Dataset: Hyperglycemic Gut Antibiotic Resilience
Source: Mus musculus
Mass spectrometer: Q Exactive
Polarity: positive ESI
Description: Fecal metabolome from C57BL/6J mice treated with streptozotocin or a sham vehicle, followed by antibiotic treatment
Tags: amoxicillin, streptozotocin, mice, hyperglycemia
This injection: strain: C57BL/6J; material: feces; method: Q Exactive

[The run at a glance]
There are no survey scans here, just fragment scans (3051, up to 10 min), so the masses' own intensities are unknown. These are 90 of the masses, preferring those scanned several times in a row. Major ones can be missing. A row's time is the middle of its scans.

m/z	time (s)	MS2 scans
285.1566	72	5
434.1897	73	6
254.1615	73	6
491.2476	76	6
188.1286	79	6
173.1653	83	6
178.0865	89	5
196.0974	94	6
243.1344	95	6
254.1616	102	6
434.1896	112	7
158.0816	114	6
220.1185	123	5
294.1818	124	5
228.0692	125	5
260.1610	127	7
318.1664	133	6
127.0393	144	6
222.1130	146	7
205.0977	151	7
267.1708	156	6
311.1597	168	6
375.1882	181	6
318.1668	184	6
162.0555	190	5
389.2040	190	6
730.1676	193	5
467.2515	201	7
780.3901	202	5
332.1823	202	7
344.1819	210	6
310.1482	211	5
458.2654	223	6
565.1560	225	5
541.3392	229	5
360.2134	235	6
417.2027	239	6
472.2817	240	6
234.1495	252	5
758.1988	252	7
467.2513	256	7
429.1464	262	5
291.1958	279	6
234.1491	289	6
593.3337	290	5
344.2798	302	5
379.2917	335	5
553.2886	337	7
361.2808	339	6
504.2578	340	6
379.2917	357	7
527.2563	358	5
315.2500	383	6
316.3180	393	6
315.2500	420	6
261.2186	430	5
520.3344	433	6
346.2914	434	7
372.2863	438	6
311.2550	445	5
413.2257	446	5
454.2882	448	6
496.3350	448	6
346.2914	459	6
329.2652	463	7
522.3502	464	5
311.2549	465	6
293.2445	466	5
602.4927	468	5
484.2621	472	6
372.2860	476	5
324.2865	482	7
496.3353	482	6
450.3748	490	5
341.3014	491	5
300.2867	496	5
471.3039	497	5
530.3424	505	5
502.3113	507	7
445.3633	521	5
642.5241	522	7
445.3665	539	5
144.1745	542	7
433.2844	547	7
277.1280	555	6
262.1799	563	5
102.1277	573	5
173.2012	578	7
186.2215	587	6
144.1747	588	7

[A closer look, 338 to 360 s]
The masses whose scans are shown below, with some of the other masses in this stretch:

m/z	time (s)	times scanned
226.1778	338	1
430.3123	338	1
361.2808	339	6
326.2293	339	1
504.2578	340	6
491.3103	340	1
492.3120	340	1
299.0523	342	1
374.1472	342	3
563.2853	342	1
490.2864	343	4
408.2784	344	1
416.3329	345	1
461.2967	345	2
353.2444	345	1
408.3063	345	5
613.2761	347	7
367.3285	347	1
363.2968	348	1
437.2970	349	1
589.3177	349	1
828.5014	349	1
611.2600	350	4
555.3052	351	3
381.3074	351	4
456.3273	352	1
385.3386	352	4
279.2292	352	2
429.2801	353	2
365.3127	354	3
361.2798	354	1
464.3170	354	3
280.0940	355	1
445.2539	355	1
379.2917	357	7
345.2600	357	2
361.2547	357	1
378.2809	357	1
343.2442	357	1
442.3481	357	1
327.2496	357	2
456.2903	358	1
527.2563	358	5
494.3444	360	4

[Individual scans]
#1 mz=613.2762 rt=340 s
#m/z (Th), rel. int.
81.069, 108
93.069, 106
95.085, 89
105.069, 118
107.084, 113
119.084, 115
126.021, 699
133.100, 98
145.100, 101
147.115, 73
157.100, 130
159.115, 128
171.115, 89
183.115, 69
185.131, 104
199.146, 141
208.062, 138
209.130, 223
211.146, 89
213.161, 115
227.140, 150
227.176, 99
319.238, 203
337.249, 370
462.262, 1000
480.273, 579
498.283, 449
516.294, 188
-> [M+NH4]+ of C26H45NO10S2; a weak lead is 3-Sulfocholyltaurine, CC(CCC(=O)NCCS(=O)(=O)O)C1CCC2C3C(O)CC4CC(OS(=O)(=O)O)CCC4(C)C3CC(O)C12C or something close to it. (p = 0.52). Class: Steroids and steroid derivatives.
Peak formulas, by exact mass:
81.069: C6H9+
93.069: C7H9+
95.085: C7H11+
105.069: C8H9+
107.084: C8H11+
119.084: C9H11+
126.021: C2H8NO3S+
133.100: C10H13+
145.100: C11H13+
147.115: C11H15+
157.100: C12H13+
159.115: C12H15+
171.115: C13H15+
183.115: C14H15+
227.176: C12H23N2O2+
Possible structures for C26H45NO10S2 [M+NH4]+ (probability):
3-Sulfocholyltaurine, CC(CCC(=O)NCCS(=O)(=O)O)C1CCC2C3C(O)CC4CC(OS(=O)(=O)O)CCC4(C)C3CC(O)C12C 26%
CC(CCC(=O)NCCS(=O)(=O)O)C1CCC2C3C(OS(=O)(=O)O)CC4CC(O)CCC4(C)C3CC(O)C12C 16%
other 58%

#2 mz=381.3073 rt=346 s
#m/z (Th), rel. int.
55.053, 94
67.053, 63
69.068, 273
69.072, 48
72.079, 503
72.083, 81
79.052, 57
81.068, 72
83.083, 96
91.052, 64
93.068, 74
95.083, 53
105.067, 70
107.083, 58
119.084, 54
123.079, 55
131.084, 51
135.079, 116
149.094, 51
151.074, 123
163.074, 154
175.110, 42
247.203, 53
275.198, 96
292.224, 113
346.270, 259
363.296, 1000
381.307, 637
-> Tentative composition C22H41N2O3+. (p = 0.56).
Peak formulas, by exact mass:
55.053: C4H7+
67.053: C5H7+
69.068: C5H9+
72.079: C4H10N+
91.052: C2H7N2O2+
93.068: C2H9N2O2+
105.067: C3H9N2O2+
107.083: C3H11N2O2+
119.084: C9H11+
123.079: C8H11O+
131.084: C10H11+
135.079: C9H11O+
149.094: C10H13O+
151.074: C9H11O2+
163.074: C10H11O2+
292.224: C18H30NO2+ (C4H11NO lost)
346.270: C22H36NO2+ (H2O + NH3 lost)
363.296: C22H39N2O2+ (H2O lost)
381.307: precursor

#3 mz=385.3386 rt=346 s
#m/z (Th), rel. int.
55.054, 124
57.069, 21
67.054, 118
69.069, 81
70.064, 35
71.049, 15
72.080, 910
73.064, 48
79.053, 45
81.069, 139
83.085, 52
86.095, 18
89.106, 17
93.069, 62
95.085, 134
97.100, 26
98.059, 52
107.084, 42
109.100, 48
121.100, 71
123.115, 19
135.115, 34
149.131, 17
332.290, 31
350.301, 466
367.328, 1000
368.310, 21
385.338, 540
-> C22H45N2O3+; most likely C22H44N2O3 as [M+H]+. No structure assigned. A better scan would help confirm this. (p = 0.86).
Peak formulas, by exact mass:
55.054: C4H7+
67.054: C5H7+
69.069: C5H9+
72.080: C4H10N+
73.064: C4H9O+
79.053: C6H7+
81.069: C6H9+
83.085: C6H11+
93.069: C7H9+
95.085: C7H11+
98.059: C5H8NO+
107.084: C8H11+
109.100: C8H13+
121.100: C9H13+
350.301: C22H40NO2+ (H2O + NH3 lost)
367.328: C22H43N2O2+ (H2O lost)
385.338: precursor

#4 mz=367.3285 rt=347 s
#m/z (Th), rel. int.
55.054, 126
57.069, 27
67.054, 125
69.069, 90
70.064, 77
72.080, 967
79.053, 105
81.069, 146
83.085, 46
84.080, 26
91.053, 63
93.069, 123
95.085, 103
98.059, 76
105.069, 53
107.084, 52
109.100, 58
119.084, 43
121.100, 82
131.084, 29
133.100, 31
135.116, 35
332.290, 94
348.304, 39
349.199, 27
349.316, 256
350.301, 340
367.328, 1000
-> Elutes with scan 3, and together they fit one molecule, C22H44N2O3, as [M+H]+ there and [M+H-H2O]+ here. The ion is then C22H43N2O2+.
Peak formulas, by exact mass:
55.054: C4H7+
67.054: C5H7+
69.069: C5H9+
70.064: C4H8N+
72.080: C4H10N+
79.053: C6H7+
81.069: C6H9+
83.085: C6H11+
91.053: C7H7+
93.069: C7H9+
95.085: C7H11+
98.059: C5H8NO+
105.069: C8H9+
107.084: C8H11+
109.100: C8H13+
119.084: C9H11+
121.100: C9H13+
367.328: precursor

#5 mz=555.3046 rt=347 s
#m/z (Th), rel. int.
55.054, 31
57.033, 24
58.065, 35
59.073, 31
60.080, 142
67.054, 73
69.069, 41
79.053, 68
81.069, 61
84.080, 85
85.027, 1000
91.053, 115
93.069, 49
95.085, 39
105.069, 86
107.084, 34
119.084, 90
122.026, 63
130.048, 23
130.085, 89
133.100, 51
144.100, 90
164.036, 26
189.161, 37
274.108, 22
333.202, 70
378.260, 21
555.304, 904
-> Small ions: 84.080 C5H10N+, 60.080 C3H10N+. No formula scored well. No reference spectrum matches.

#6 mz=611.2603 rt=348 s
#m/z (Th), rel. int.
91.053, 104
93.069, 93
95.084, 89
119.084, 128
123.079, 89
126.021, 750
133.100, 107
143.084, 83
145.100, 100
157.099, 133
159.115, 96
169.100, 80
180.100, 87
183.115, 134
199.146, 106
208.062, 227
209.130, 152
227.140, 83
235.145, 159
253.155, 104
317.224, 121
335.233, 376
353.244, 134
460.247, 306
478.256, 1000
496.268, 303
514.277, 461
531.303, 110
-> Tentative composition C26H47N2O10S2+. A better scan would help confirm this. (p = 0.73).
Peak formulas, by exact mass:
91.053: C7H7+
93.069: C7H9+
95.084: C7H11+
119.084: C9H11+
123.079: C8H11O+
126.021: C2H8NO3S+
133.100: C10H13+
143.084: C11H11+
145.100: C11H13+
157.099: C12H13+
159.115: C12H15+
169.100: C13H13+
183.115: C14H15+
227.140: C11H19N2O3+
253.155: C13H21N2O3+

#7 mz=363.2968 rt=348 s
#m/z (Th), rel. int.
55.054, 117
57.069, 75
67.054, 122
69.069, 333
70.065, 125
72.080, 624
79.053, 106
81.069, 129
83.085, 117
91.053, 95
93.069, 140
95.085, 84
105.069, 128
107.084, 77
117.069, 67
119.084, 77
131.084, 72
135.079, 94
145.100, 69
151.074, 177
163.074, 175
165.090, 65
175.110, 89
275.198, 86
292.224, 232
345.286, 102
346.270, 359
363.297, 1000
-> Losses from the precursor: NH3 to 346.270, H2O to 345.286. Tentative formulas, best first: C22H39N2O2+, score 0.75; C20H40N2NaO2+, score 0.12; C17H39N4O4+, score 0.11. If right, neutral C22H38N2O2, [M+H]+. Under C22H39N2O2+: fragment formulas: 346.270 C22H36NO2+, 292.224 C18H30NO2+, 275.198 C18H27O2+, 175.110 C12H15O+, 165.090 C10H13O2+, 163.074 C10H11O2+, 151.074 C9H11O2+, 145.100 C11H13+, 135.079 C9H11O+, 131.084 C10H11+, 119.084 C9H11+, 117.069 C9H9+, 107.084 C8H11+, 105.069 C8H9+, 95.085 C7H11+, 93.069 C7H9+, 91.053 C7H7+, 83.085 C6H11+, 81.069 C6H9+, 79.053 C6H7+, 72.080 C4H10N+, 70.065 C4H8N+, 69.069 C5H9+, 67.054 C5H7+, 57.069 C4H9+, 55.054 C4H7+. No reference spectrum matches.

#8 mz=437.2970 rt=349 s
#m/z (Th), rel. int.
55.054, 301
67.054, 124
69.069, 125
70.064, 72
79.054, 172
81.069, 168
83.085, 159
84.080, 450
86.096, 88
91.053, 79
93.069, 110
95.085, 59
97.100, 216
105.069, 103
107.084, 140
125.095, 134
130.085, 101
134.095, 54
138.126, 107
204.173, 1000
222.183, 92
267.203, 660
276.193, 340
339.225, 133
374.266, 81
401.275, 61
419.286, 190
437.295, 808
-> C24H41N2O5+; most likely C24H40N2O5 as [M+H]+. No structure assigned. (p = 0.87).
Peak formulas, by exact mass:
55.054: C4H7+
67.054: C5H7+
69.069: C5H9+
70.064: C4H8N+
79.054: C6H7+
81.069: C6H9+
83.085: C6H11+
84.080: C5H10N+
86.096: C5H12N+
91.053: C7H7+
93.069: C7H9+
95.085: C7H11+
97.100: C7H13+
105.069: C8H9+
107.084: C8H11+
125.095: C8H13O+
130.085: C6H12NO2+
134.095: C9H12N+
138.126: C9H16N+
204.173: C14H22N+
222.183: C14H24NO+
339.225: C18H31N2O4+ (C6H10O lost)
374.266: C23H36NO3+ (CH5NO2 lost)
419.286: C24H39N2O4+ (H2O lost)

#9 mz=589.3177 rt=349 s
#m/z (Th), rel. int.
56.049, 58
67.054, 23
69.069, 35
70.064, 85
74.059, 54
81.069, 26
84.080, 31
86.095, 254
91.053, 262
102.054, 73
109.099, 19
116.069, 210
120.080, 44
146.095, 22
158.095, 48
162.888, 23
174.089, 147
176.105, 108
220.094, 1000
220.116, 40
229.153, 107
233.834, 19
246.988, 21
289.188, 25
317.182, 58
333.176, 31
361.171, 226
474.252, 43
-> Small ions: 116.069 C5H10NO2+, 102.054 C4H8NO2+, 86.095 C5H12N+, 74.059 C3H8NO+, 70.064 C4H8N+, 56.049 C3H6N+. No formula scored well. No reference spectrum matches.

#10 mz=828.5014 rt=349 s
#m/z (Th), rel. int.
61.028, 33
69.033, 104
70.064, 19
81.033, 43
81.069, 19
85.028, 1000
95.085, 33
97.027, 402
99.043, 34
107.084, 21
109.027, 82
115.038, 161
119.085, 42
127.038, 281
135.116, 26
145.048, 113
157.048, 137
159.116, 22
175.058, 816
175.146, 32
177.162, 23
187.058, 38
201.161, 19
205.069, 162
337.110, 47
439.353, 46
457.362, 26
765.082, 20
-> C43H74NO14+; most likely C43H70O14 as [M+NH4]+. No structure assigned. (p = 0.94).
Peak formulas, by exact mass:
69.033: C4H5O+
81.033: C5H5O+
85.028: C4H5O2+
97.027: C5H5O2+
109.027: C6H5O2+
115.038: C5H7O3+
119.085: C9H11+
127.038: C6H7O3+
145.048: C6H9O4+
157.048: C7H9O4+
175.058: C7H11O5+
205.069: C8H13O6+
439.353: C30H47O2+

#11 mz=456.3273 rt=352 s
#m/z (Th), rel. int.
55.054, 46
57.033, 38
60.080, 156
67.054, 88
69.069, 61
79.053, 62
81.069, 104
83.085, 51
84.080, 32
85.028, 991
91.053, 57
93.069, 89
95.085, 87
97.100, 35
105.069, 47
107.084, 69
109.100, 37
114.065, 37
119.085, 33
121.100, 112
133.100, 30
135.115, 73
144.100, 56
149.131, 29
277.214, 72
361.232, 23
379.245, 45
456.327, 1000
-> Tentative composition C25H46NO6+. A better scan would help confirm this. (p = 0.68).
Peak formulas, by exact mass:
55.054: C4H7+
60.080: C3H10N+
67.054: C5H7+
69.069: C5H9+
79.053: C6H7+
81.069: C6H9+
83.085: C6H11+
85.028: C4H5O2+
91.053: C7H7+
93.069: C7H9+
95.085: C7H11+
105.069: C8H9+
107.084: C8H11+
121.100: C9H13+
135.115: C10H15+
144.100: C7H14NO2+
277.214: C18H29O2+
379.245: C22H35O5+
456.327: precursor

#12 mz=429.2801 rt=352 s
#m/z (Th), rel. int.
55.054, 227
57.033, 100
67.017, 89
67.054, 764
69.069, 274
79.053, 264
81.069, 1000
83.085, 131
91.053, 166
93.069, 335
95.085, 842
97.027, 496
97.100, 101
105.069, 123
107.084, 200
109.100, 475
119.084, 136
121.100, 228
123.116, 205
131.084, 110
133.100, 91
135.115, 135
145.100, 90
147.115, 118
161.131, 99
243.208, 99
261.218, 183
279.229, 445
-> Tentative formulas, best first: C30H37O2+, score 0.51. Under C30H37O2+: peaks explained: 279.229 C18H31O2+, 261.218 C18H29O+, 243.208 C18H27+, 161.131 C12H17+, 147.115 C11H15+, 145.100 C11H13+, 135.115 C10H15+, 133.100 C10H13+, 131.084 C10H11+, 123.116 C9H15+, 121.100 C9H13+, 119.084 C9H11+, 109.100 C8H13+, 107.084 C8H11+, 105.069 C8H9+, 97.100 C7H13+, 97.027 C5H5O2+, 95.085 C7H11+, 93.069 C7H9+, 91.053 C7H7+, 83.085 C6H11+, 81.069 C6H9+, 79.053 C6H7+, 69.069 C5H9+, 67.054 C5H7+, 67.017 C4H3O+, 57.033 C3H5O+, 55.054 C4H7+. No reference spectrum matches.

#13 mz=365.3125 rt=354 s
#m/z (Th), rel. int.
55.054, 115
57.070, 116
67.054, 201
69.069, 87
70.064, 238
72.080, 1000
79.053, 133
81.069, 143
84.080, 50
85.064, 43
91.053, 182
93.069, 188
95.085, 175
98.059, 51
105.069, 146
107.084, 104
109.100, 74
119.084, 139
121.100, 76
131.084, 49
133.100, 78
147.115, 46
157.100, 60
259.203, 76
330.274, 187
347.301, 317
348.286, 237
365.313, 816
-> Tentatively the lipid FA 18:3;O amide of putrescine (C22H40N2O2, [M+H]+). A better scan would help confirm this. (p = 0.53).
Peak formulas, by exact mass:
55.054: C4H7+
57.070: C4H9+
67.054: C5H7+
69.069: C5H9+
70.064: C4H8N+
72.080: C4H10N+
79.053: C6H7+
81.069: C6H9+
84.080: C5H10N+
85.064: C5H9O+
91.053: C7H7+
93.069: C7H9+
95.085: C7H11+
98.059: C5H8NO+
105.069: C8H9+
107.084: C8H11+
109.100: C8H13+
119.084: C9H11+
121.100: C9H13+
131.084: C10H11+
133.100: C10H13+
147.115: C11H15+
157.100: C12H13+
347.301: C22H39N2O+ (H2O lost)
348.286: C22H38NO2+ (NH3 lost)
365.313: precursor

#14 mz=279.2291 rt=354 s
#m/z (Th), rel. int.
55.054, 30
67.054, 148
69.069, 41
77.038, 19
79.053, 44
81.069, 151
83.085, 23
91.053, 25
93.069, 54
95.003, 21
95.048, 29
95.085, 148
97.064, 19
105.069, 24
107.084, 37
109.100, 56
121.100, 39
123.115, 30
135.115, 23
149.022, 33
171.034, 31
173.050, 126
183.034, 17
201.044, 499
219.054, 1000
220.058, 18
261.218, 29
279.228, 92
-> The ion is C18H31O2+.

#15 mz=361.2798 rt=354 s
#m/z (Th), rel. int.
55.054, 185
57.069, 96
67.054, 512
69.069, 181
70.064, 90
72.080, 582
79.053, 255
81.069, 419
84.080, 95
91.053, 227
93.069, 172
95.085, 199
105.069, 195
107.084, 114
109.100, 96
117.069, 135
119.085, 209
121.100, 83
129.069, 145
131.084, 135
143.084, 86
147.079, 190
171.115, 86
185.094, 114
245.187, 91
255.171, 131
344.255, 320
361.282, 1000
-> Losses from the precursor: NH3 to 344.255. Tentative formulas, best first: C17H37N4O4+, score 0.90. If right, neutral C17H36N4O4, [M+H]+. Under C17H37N4O4+: peaks explained: 344.255 C17H34N3O4+, 245.187 C12H25N2O3+, 171.115 C13H15+, 143.084 C11H11+, 131.084 C10H11+, 129.069 C10H9+, 121.100 C9H13+, 119.085 C9H11+, 117.069 C9H9+, 109.100 C8H13+, 107.084 C8H11+, 105.069 C8H9+, 95.085 C7H11+, 93.069 C7H9+, 91.053 C7H7+, 84.080 C5H10N+, 81.069 C6H9+, 79.053 C6H7+, 72.080 C4H10N+, 70.064 C4H8N+, 69.069 C5H9+, 67.054 C5H7+, 57.069 C4H9+, 55.054 C4H7+. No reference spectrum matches.

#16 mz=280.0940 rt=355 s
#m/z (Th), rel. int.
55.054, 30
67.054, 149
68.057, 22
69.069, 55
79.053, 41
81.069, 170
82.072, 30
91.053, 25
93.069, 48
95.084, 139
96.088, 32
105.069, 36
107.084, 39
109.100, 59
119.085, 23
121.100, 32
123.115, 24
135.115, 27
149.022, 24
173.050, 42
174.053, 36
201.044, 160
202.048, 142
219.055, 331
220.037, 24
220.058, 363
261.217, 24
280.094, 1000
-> Losses from the precursor: C6H6 to 202.048. Small ions: 69.069 C5H9+, 55.054 C4H7+. Tentative formulas, best first: C12H14N3O5+, score 0.23. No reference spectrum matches.

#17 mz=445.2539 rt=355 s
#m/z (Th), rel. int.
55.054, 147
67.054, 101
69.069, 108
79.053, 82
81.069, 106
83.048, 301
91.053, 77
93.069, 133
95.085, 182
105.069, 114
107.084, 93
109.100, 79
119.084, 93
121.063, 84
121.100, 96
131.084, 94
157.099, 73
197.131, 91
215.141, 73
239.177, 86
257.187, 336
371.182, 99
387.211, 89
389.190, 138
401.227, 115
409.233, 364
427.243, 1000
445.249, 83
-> The ion is C26H37O6+. A better scan would help confirm this. (p = 0.91).
Peak formulas, by exact mass:
55.054: C4H7+
67.054: C5H7+
69.069: C5H9+
79.053: C6H7+
81.069: C6H9+
83.048: C5H7O+
91.053: C7H7+
93.069: C7H9+
95.085: C7H11+
105.069: C8H9+
107.084: C8H11+
109.100: C8H13+
119.084: C9H11+
121.063: C8H9O+
121.100: C9H13+
131.084: C10H11+
157.099: C12H13+
197.131: C15H17+
215.141: C15H19O+
239.177: C18H23+
257.187: C18H25O+
371.182: C22H27O5+ (C4H10O lost)
409.233: C26H33O4+ (2 H2O lost)
427.243: C26H35O5+ (H2O lost)

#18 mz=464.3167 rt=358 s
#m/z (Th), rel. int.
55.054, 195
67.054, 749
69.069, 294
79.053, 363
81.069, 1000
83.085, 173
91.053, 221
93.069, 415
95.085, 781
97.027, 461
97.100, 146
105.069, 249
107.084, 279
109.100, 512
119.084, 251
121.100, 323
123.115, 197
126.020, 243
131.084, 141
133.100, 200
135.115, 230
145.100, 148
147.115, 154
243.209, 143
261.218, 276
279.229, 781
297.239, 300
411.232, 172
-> Tentative composition C23H46NO8+. A better scan would help confirm this. (p = 0.76).
Peak formulas, by exact mass:
55.054: C4H7+
67.054: C5H7+
69.069: C5H9+
79.053: C6H7+
81.069: C6H9+
83.085: C6H11+
91.053: C7H7+
93.069: C7H9+
95.085: C7H11+
97.027: C5H5O2+
97.100: C7H13+
105.069: C8H9+
107.084: C8H11+
109.100: C8H13+
119.084: C9H11+
121.100: C9H13+
123.115: C9H15+
131.084: C10H11+
133.100: C10H13+
135.115: C10H15+
145.100: C11H13+
147.115: C11H15+
243.209: C18H27+
297.239: C18H33O3+

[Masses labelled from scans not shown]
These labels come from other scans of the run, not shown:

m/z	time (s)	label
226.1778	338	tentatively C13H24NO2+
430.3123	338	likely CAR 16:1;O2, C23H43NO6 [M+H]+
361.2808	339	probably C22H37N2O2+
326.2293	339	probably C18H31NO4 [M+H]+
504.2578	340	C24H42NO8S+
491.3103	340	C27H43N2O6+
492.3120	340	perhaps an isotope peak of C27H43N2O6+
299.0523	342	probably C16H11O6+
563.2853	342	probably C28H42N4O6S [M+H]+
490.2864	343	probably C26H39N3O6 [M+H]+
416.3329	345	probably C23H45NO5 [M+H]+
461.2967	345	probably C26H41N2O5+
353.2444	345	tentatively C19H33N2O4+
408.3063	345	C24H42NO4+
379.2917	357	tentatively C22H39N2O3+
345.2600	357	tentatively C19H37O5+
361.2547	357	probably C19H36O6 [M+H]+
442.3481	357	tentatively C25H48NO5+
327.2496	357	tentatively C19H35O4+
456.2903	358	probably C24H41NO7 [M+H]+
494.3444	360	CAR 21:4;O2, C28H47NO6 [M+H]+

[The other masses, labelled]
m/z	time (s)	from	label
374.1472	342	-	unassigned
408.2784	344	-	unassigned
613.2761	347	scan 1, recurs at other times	tentatively 3-Sulfocholyltaurine or an isomer, C26H45NO10S2 [M+NH4]+ (perhaps background, or a peak's tail)
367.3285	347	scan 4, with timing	probably [M+H-H2O]+ of the molecule that gives 385.3386 (C22H44N2O3)
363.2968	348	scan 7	unassigned
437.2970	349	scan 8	probably C24H40N2O5 [M+H]+
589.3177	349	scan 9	unassigned
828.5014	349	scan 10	probably C43H70O14 [M+NH4]+
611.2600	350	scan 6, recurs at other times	tentatively C26H47N2O10S2+ (perhaps background, or a peak's tail)
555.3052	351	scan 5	unassigned
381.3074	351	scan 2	tentatively C22H41N2O3+
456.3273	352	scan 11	tentatively C25H46NO6+
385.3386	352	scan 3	probably C22H44N2O3 [M+H]+
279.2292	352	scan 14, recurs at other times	probably C18H31O2+ (perhaps background, or a peak's tail)
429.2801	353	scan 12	unassigned
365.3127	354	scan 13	tentatively FA 18:3;O amide of putrescine, C22H40N2O2 [M+H]+
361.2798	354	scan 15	unassigned
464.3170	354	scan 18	tentatively C23H46NO8+
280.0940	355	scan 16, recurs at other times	unassigned (perhaps background, or a peak's tail)
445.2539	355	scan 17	probably C26H37O6+
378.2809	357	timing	probably [M+NH4]+ of the molecule that gives 361.2547 (C19H36O6)
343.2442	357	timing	probably [M+H-H2O]+ of the molecule that gives 361.2547 (C19H36O6)
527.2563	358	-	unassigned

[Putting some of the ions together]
- At 352 s, 2 masses probably come from one molecule, C22H44N2O3: 385.3386 [M+H]+ and 367.3285 [M+H-H2O]+.
- At 357 s, 3 masses probably come from one molecule, C19H36O6: 361.2547 [M+H]+, 378.2809 [M+NH4]+ and 343.2442 [M+H-H2O]+.